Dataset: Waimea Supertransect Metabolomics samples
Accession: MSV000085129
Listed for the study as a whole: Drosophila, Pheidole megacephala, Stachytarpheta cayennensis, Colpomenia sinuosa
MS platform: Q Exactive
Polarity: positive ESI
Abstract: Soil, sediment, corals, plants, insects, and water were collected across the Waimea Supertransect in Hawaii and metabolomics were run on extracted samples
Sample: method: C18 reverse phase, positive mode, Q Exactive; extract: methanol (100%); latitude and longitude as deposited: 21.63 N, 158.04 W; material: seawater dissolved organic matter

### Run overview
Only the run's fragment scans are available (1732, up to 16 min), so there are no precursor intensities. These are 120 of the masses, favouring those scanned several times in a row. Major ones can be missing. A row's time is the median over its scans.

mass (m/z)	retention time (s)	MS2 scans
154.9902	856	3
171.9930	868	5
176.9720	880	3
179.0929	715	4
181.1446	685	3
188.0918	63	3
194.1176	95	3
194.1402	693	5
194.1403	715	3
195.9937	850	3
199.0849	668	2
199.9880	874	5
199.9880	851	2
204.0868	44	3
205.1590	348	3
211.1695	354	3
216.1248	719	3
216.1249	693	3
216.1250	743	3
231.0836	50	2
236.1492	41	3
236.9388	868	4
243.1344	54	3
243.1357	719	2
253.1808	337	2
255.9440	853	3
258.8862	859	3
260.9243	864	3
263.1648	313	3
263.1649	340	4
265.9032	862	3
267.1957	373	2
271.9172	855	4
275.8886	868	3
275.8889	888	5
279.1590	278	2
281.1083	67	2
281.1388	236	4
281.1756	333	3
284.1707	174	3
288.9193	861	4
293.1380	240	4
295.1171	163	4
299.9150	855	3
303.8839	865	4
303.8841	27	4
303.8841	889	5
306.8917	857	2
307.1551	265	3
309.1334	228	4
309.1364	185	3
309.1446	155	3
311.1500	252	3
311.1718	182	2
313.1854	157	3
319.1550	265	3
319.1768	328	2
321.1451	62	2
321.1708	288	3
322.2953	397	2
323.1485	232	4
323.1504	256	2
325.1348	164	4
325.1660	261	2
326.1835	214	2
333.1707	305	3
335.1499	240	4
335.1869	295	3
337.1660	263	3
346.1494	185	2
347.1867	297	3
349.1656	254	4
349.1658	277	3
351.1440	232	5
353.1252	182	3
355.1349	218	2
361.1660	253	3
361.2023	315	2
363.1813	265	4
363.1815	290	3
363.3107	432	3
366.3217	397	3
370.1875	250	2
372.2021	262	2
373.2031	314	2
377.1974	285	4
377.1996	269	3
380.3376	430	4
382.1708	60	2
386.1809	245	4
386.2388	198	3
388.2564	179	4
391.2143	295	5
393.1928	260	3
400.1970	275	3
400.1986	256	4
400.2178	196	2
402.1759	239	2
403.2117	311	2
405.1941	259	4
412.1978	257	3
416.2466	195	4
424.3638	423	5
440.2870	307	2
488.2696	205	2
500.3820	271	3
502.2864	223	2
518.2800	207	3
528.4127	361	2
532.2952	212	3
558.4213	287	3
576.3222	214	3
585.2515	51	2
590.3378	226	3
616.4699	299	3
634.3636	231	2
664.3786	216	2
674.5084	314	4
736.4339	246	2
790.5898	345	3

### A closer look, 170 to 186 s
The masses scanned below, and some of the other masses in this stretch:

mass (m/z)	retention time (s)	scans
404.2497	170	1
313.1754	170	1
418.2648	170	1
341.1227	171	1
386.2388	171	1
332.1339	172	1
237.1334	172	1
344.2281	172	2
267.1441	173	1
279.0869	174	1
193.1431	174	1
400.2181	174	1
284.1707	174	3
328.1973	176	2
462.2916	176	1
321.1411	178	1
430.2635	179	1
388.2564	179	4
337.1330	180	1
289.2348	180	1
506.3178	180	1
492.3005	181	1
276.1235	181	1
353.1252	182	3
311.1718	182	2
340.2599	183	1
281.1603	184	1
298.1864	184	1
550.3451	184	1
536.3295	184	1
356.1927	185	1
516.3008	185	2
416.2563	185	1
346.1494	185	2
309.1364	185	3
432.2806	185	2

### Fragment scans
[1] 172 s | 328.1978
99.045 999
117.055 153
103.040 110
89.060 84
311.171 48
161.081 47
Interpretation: Ion C13H30NO8+, likely [M+NH4]+ of C13H26O8; structure open. Estimated probability 0.98.
Assigned peaks:
- 89.060 C4H9O2+
- 99.045 C5H7O2+
- 103.040 C4H7O3+
- 117.055 C5H9O3+
- 161.081 C7H13O4+
- 311.171 C13H27O8+ (NH3 lost)

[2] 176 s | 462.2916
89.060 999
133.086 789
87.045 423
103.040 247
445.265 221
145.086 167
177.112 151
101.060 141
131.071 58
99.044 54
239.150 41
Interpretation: Ion C19H44NO11+, likely [M+NH4]+ of C19H40O11; structure open. Estimated probability 0.96.
Candidates for C19H40O11 [M+NH4]+, with the chance of each:
- 0.08 OCCOCCOCCOCCOCCOCCOCCOCCOCC(O)CO (in silico)
- 0.03 OCCOCCOCCOCCOCCOCCOCCOCCOCCOCO
- 0.89 none of these
Assigned peaks:
- 87.045 C4H7O2+
- 89.060 C4H9O2+
- 99.044 C5H7O2+
- 101.060 C5H9O2+
- 103.040 C4H7O3+
- 131.071 C6H11O3+
- 133.086 C6H13O3+
- 145.086 C7H13O3+
- 177.112 C8H17O4+
- 239.150 C10H23O6+
- 445.265 C19H41O11+ (NH3 lost)

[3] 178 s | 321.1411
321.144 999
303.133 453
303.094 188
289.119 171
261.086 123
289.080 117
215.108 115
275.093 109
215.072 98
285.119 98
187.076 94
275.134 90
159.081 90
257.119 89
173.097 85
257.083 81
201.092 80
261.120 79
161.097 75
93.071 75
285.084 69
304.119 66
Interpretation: Tentative composition C17H19F2N2O2+. Estimated probability 0.60.
Assigned peaks:
- 159.081 C11H11O+ (C6H8F2N2O lost)
- 161.097 C11H13O+ (C6H6F2N2O lost)
- 173.097 C12H13O+ (C5H6F2N2O lost)
- 187.076 C12H11O2+ (C5H8F2N2 lost)
- 201.092 C13H13O2+ (C4H6F2N2 lost)
- 215.108 C14H15O2+ (C3H4F2N2 lost)
- 261.120 C15H15F2N2+ (C2H4O2 lost)
- 303.133 C17H17F2N2O+ (H2O lost)
- 321.144 precursor

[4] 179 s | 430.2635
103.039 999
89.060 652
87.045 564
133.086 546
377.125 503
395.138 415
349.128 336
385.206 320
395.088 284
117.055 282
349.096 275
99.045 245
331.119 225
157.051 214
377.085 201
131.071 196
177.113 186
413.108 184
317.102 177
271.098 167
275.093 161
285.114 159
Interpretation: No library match. No confident formula. Neutral losses: C2H7N to 385.206. Fragments with one fitting formula: 131.071 C6H11O3+, 117.055 C5H9O3+, 103.039 C4H7O3+, 99.045 C5H7O2+, 89.060 C4H9O2+, 87.045 C4H7O2+.

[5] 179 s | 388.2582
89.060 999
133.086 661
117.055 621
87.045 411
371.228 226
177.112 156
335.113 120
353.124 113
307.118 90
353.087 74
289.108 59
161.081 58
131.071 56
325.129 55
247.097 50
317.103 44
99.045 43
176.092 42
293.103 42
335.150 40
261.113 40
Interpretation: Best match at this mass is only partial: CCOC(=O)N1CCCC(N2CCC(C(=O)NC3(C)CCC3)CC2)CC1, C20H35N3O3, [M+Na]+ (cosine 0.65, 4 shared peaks). No confident formula. Fragments with one fitting formula: 117.055 C5H9O3+, 89.060 C4H9O2+, 87.045 C4H7O2+.

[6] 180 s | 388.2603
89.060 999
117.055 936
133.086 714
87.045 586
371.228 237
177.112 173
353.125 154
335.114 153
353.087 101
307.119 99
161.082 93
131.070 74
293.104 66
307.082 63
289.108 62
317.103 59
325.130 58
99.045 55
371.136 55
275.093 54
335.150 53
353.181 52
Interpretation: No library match. Tentative formulas, best first: C20H39NO4P+, score 0.12. Fragments with one fitting formula: 117.055 C5H9O3+, 99.045 C5H7O2+, 89.060 C4H9O2+, 87.045 C4H7O2+.

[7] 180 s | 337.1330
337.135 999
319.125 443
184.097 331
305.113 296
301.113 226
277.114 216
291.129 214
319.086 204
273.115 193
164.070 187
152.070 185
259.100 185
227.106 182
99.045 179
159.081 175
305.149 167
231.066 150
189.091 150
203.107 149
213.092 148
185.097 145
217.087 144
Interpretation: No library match. No confident formula. Neutral losses: 2 H2O to 301.113, CH2O2 to 291.129. Fragments with one fitting formula: 99.045 C5H7O2+.

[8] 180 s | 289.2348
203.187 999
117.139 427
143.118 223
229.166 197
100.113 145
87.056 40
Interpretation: Ion C12H29N6O2+, likely [M+H]+ of C12H28N6O2; structure open. Estimated probability 0.71.
Candidates for C12H28N6O2 [M+H]+, with the chance of each:
- 0.42 CN(C)NC(=O)NCCCCCCNC(=O)NN(C)C
- 0.20 NCCNC(=O)NCCCCCCNC(=O)NCCN
- 0.38 none of these
Assigned peaks:
- 87.056 C3H7N2O+
- 100.113 C6H14N+ (C6H15N5O2 lost)
- 117.139 C6H17N2+ (C6H12N4O2 lost)
- 143.118 C7H15N2O+ (C5H14N4O lost)
- 203.187 C9H23N4O+ (C3H6N2O lost)
- 229.166 C10H21N4O2+ (C2H8N2 lost)

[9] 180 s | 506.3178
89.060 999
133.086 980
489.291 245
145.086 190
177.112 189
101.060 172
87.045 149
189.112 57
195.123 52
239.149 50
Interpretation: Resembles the [M+NH4]+ spectrum of undecaethylene glycol (OCCOCCOCCOCCOCCOCCOCCOCCOCCOCCOCCO, m/z 520.3328); the precursor differs by -CH2. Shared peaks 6, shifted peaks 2. Formula C21H44O12, [M+NH4]+. The scaffold is a hypothesis.
Assigned peaks:
- 87.045 C4H7O2+
- 89.060 C4H9O2+
- 133.086 C6H13O3+
- 177.112 C8H17O4+
- 489.291 C21H45O12+ (NH3 lost)

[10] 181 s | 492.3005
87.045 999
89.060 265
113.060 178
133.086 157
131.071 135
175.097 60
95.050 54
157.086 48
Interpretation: [M+NH4]+ of C20H42O12; a weak lead is OCCOCCOCCOCCOCCOOCCOCCOCCOCCOCCO or something close to it. Estimated probability 0.52. Class: Organooxygen compounds.
Candidates for C20H42O12 [M+NH4]+, with the chance of each:
- 0.20 OCCOCCOCCOCCOCCOOCCOCCOCCOCCOCCO
- 0.80 none of these
Assigned peaks:
- 87.045 C4H7O2+
- 89.060 C4H9O2+
- 95.050 C6H7O+
- 113.060 C6H9O2+
- 131.071 C6H11O3+
- 133.086 C6H13O3+
- 157.086 C8H13O3+
- 175.097 C8H15O4+

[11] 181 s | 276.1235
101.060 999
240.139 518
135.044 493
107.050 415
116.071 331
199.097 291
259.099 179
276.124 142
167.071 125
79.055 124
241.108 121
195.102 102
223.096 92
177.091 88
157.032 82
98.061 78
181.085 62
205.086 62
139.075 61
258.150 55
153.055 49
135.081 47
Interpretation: Ion C15H18NO4+, likely [M+H]+ of C15H17NO4; structure open. Estimated probability 0.77.
Assigned peaks:
- 79.055 C6H7+ (C9H11NO4 lost)
- 98.061 C5H8NO+ (C10H10O3 lost)
- 101.060 C5H9O2+ (C10H9NO2 lost)
- 107.050 C7H7O+ (C8H11NO3 lost)
- 116.071 C5H10NO2+ (C10H8O2 lost)
- 135.044 C8H7O2+ (C7H11NO2 lost)
- 135.081 C9H11O+ (C6H7NO3 lost)
- 139.075 C8H11O2+ (C7H7NO2 lost)
- 153.055 C8H9O3+ (C7H9NO lost)
- 167.071 C9H11O3+ (C6H7NO lost)
- 177.091 C11H13O2+ (C4H5NO2 lost)
- 195.102 C11H15O3+ (C4H3NO lost)
- 199.097 C10H15O4+ (C5H3N lost)
- 205.086 C12H13O3+ (C3H5NO lost)
- 223.096 C12H15O4+ (C3H3N lost)
- 276.124 precursor

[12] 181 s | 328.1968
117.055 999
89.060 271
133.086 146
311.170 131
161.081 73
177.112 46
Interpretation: Likely COC(=O)COCCOCCOCCOCCOCCO (C13H26O8, [M+NH4]+). Estimated probability 0.73. Class: Carboxylic acids and derivatives.
Candidates for C13H26O8 [M+NH4]+, with the chance of each:
- 0.73 COC(=O)COCCOCCOCCOCCOCCO
- 0.27 none of these
Assigned peaks:
- 89.060 C4H9O2+ (*CCOCCO)
- 117.055 C5H9O3+
- 133.086 C6H13O3+ (*CCOCCOCCO)
- 161.081 C7H13O4+
- 177.112 C8H17O4+ (*CCOCCOCCOCCO)
- 311.170 C13H27O8+ (NH3 lost)

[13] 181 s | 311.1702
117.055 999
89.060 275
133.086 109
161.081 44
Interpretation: Tentatively COC(=O)COCCOCCOCCOCCOCCO (C13H26O8, [M+H]+). Estimated probability 0.64. Class: Carboxylic acids and derivatives.
Candidates for C13H26O8 [M+H]+, with the chance of each:
- 0.64 COC(=O)COCCOCCOCCOCCOCCO
- 0.36 none of these
Assigned peaks:
- 89.060 C4H9O2+
- 117.055 C5H9O3+ (C8H18O5 lost)
- 133.086 C6H13O3+ (C7H14O5 lost)
- 161.081 C7H13O4+ (C6H14O4 lost)

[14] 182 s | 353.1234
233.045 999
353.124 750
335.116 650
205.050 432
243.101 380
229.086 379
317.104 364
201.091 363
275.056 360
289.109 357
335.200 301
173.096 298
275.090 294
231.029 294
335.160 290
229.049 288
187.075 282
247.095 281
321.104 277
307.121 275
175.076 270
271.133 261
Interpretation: Tentative composition C17H21O8+. This scan alone may not settle the call. Estimated probability 0.81.
Assigned peaks:
- 173.096 C12H13O+ (C5H8O7 lost)
- 175.076 C11H11O2+ (C6H10O6 lost)
- 187.075 C12H11O2+ (C5H10O6 lost)
- 201.091 C13H13O2+ (C4H8O6 lost)
- 205.050 C11H9O4+ (C6H12O4 lost)
- 229.086 C14H13O3+ (C3H8O5 lost)
- 233.045 C12H9O5+ (C5H12O3 lost)
- 243.101 C15H15O3+ (C2H6O5 lost)
- 275.056 C14H11O6+
- 289.109 C16H17O5+ (CH2O2 + H2O lost)
- 317.104 C17H17O6+ (2 H2O lost)
- 353.124 precursor

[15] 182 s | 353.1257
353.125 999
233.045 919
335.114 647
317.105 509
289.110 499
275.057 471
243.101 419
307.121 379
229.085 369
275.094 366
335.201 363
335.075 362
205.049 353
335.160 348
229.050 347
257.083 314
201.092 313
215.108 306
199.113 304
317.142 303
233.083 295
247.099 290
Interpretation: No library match. Tentative formulas, best first: C18H17N4O4+, score 0.15. Neutral losses: 2 H2O to 317.105, CH2O2 to 307.121, CH2O2 + H2O to 289.110.

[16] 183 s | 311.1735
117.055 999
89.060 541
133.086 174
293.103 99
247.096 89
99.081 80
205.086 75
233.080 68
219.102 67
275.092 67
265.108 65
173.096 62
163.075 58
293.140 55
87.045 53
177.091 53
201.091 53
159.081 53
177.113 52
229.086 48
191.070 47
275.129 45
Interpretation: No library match. No confident formula. Fragments with one fitting formula: 117.055 C5H9O3+, 99.081 C6H11O+, 89.060 C4H9O2+, 87.045 C4H7O2+.

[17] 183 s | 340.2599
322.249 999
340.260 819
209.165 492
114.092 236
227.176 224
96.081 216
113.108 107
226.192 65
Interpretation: Likely O=C1CCCCCNC(=O)CCCCCNC(=O)CCCCCN1 (C18H33N3O3, [M+H]+). Estimated probability 0.75. Class: Lactams.
Candidates for C18H33N3O3 [M+H]+, with the chance of each:
- 0.75 O=C1CCCCCNC(=O)CCCCCNC(=O)CCCCCN1
- 0.25 none of these
Assigned peaks:
- 96.081 C6H10N+
- 113.108 C6H13N2+
- 114.092 C6H12NO+
- 209.165 C12H21N2O+ (C6H13NO2 lost)
- 226.192 C12H24N3O+ (C6H10O2 lost)
- 227.176 C12H23N2O2+ (C6H11NO lost)
- 322.249 C18H32N3O2+ (H2O lost)
- 340.260 precursor

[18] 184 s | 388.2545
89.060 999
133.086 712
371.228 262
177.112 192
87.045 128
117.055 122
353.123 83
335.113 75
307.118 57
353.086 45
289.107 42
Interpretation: Likely Octaethylene glycol, OCCOCCOCCOCCOCCOCCOCCOCCO (C16H34O9, [M+NH4]+). Estimated probability 0.88. Class: Organooxygen compounds.
Candidates for C16H34O9 [M+NH4]+, with the chance of each:
- 0.88 Octaethylene glycol, OCCOCCOCCOCCOCCOCCOCCOCCO
- 0.12 none of these
Assigned peaks:
- 87.045 C4H7O2+
- 89.060 C4H9O2+ (*CCOCCO)
- 117.055 C5H9O3+
- 133.086 C6H13O3+ (*CCOCCOCCO)
- 177.112 C8H17O4+ (*CCOCCOCCOCCO)
- 371.228 C16H35O9+ (NH3 lost)

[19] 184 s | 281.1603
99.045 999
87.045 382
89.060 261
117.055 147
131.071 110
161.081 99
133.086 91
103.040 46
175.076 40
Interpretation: Ion C12H25O7+, likely [M+H]+ of C12H24O7; structure open. Estimated probability 0.93.
Assigned peaks:
- 87.045 C4H7O2+ (C8H18O5 lost)
- 89.060 C4H9O2+ (C8H16O5 lost)
- 99.045 C5H7O2+
- 103.040 C4H7O3+ (C8H18O4 lost)
- 117.055 C5H9O3+ (C7H16O4 lost)
- 131.071 C6H11O3+ (C6H14O4 lost)
- 133.086 C6H13O3+ (C6H12O4 lost)
- 161.081 C7H13O4+ (C5H12O3 lost)

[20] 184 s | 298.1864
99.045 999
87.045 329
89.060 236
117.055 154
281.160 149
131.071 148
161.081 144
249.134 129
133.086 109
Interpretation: Comes out with scan 19, and together they fit one molecule, C12H24O7, as [M+H]+ there and [M+NH4]+ here. The ion is then C12H28NO7+.
Assigned peaks:
- 87.045 C4H7O2+
- 89.060 C4H9O2+
- 99.045 C5H7O2+
- 117.055 C5H9O3+
- 131.071 C6H11O3+
- 133.086 C6H13O3+ (C6H15NO4 lost)
- 161.081 C7H13O4+
- 249.134 C11H21O6+
- 281.160 C12H25O7+ (NH3 lost)

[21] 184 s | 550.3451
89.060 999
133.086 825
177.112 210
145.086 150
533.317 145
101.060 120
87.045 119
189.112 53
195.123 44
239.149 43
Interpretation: [M+NH4]+ of C23H48O13; a weak lead is OCCOCCOCCOCC(COCCOCCO)(COCCOCCO)COCCOCCO or something close to it. Estimated probability 0.52.
Assigned peaks:
- 87.045 C4H7O2+
- 89.060 C4H9O2+
- 101.060 C5H9O2+
- 133.086 C6H13O3+
- 145.086 C7H13O3+
- 177.112 C8H17O4+
- 189.112 C9H17O4+
- 195.123 C8H19O5+
- 239.149 C10H23O6+
- 533.317 C23H49O13+ (NH3 lost)

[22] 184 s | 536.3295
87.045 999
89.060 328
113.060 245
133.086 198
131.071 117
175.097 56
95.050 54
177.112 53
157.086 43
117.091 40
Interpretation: Ion C22H50NO13+, likely [M+NH4]+ of C22H46O13; structure open. Estimated probability 0.84. Class: Organooxygen compounds.
Assigned peaks:
- 87.045 C4H7O2+
- 89.060 C4H9O2+
- 95.050 C6H7O+
- 113.060 C6H9O2+
- 117.091 C6H13O2+
- 131.071 C6H11O3+
- 133.086 C6H13O3+
- 157.086 C8H13O3+
- 175.097 C8H15O4+
- 177.112 C8H17O4+

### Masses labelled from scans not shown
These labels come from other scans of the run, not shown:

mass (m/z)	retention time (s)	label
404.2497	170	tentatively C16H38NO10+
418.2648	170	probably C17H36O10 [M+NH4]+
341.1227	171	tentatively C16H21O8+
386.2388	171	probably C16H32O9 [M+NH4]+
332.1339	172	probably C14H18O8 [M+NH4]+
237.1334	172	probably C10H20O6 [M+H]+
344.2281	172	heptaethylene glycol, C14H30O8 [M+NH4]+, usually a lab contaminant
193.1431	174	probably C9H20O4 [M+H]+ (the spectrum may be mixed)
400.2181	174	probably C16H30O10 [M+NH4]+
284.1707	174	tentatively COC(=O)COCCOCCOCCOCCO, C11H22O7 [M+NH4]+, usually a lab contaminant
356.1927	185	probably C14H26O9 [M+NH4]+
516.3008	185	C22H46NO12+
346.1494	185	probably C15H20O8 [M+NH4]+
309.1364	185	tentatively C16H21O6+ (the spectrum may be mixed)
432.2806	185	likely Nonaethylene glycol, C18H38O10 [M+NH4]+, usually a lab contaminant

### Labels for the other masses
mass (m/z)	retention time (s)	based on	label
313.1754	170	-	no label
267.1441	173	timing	probably [M+H]+ of the molecule that gives 284.1707 (tentatively COC(=O)COCCOCCOCCOCCO), usually a lab contaminant
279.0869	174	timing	probably [M+H-2H2O]+ of the molecule that gives 332.1339 (C14H18O8)
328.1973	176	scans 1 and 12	likely COC(=O)COCCOCCOCCOCCOCCO, C13H26O8 [M+NH4]+, usually a lab contaminant
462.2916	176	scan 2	probably C19H40O11 [M+NH4]+
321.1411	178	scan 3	tentatively C17H19F2N2O2+
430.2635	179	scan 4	no label
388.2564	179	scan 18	likely Octaethylene glycol, C16H34O9 [M+NH4]+, usually a lab contaminant
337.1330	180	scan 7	no label
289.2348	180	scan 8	probably C12H28N6O2 [M+H]+
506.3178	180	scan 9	probably C21H44O12 [M+NH4]+
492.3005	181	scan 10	tentatively OCCOCCOCCOCCOCCOOCCOCCOCCOCCOCCO or an isomer, C20H42O12 [M+NH4]+, usually a lab contaminant
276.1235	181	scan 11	probably C15H17NO4 [M+H]+
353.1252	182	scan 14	tentatively C17H21O8+
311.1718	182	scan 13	tentatively COC(=O)COCCOCCOCCOCCOCCO, C13H26O8 [M+H]+, usually a lab contaminant
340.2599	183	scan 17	likely O=C1CCCCCNC(=O)CCCCCNC(=O)CCCCCN1, C18H33N3O3 [M+H]+, usually a lab contaminant
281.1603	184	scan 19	probably C12H24O7 [M+H]+
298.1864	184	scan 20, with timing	probably [M+NH4]+ of the molecule that gives 281.1603 (C12H24O7)
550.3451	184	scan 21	tentatively OCCOCCOCCOCC(COCCOCCO)(COCCOCCO)COCCOCCO or an isomer, C23H48O13 [M+NH4]+, usually a lab contaminant
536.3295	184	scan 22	probably C22H46O13 [M+NH4]+
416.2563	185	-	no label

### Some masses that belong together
- At 172 s, 2 masses probably come from one molecule, C14H18O8: 332.1339 [M+NH4]+ and 279.0869 [M+H-2H2O]+.
- At 174 s, 2 masses probably come from one molecule, tentatively COC(=O)COCCOCCOCCOCCO (C11H22O7), usually a lab contaminant: 284.1707 [M+NH4]+ and 267.1441 [M+H]+.
- At 184 s, 2 masses probably come from one molecule, C12H24O7: 281.1603 [M+H]+ and 298.1864 [M+NH4]+.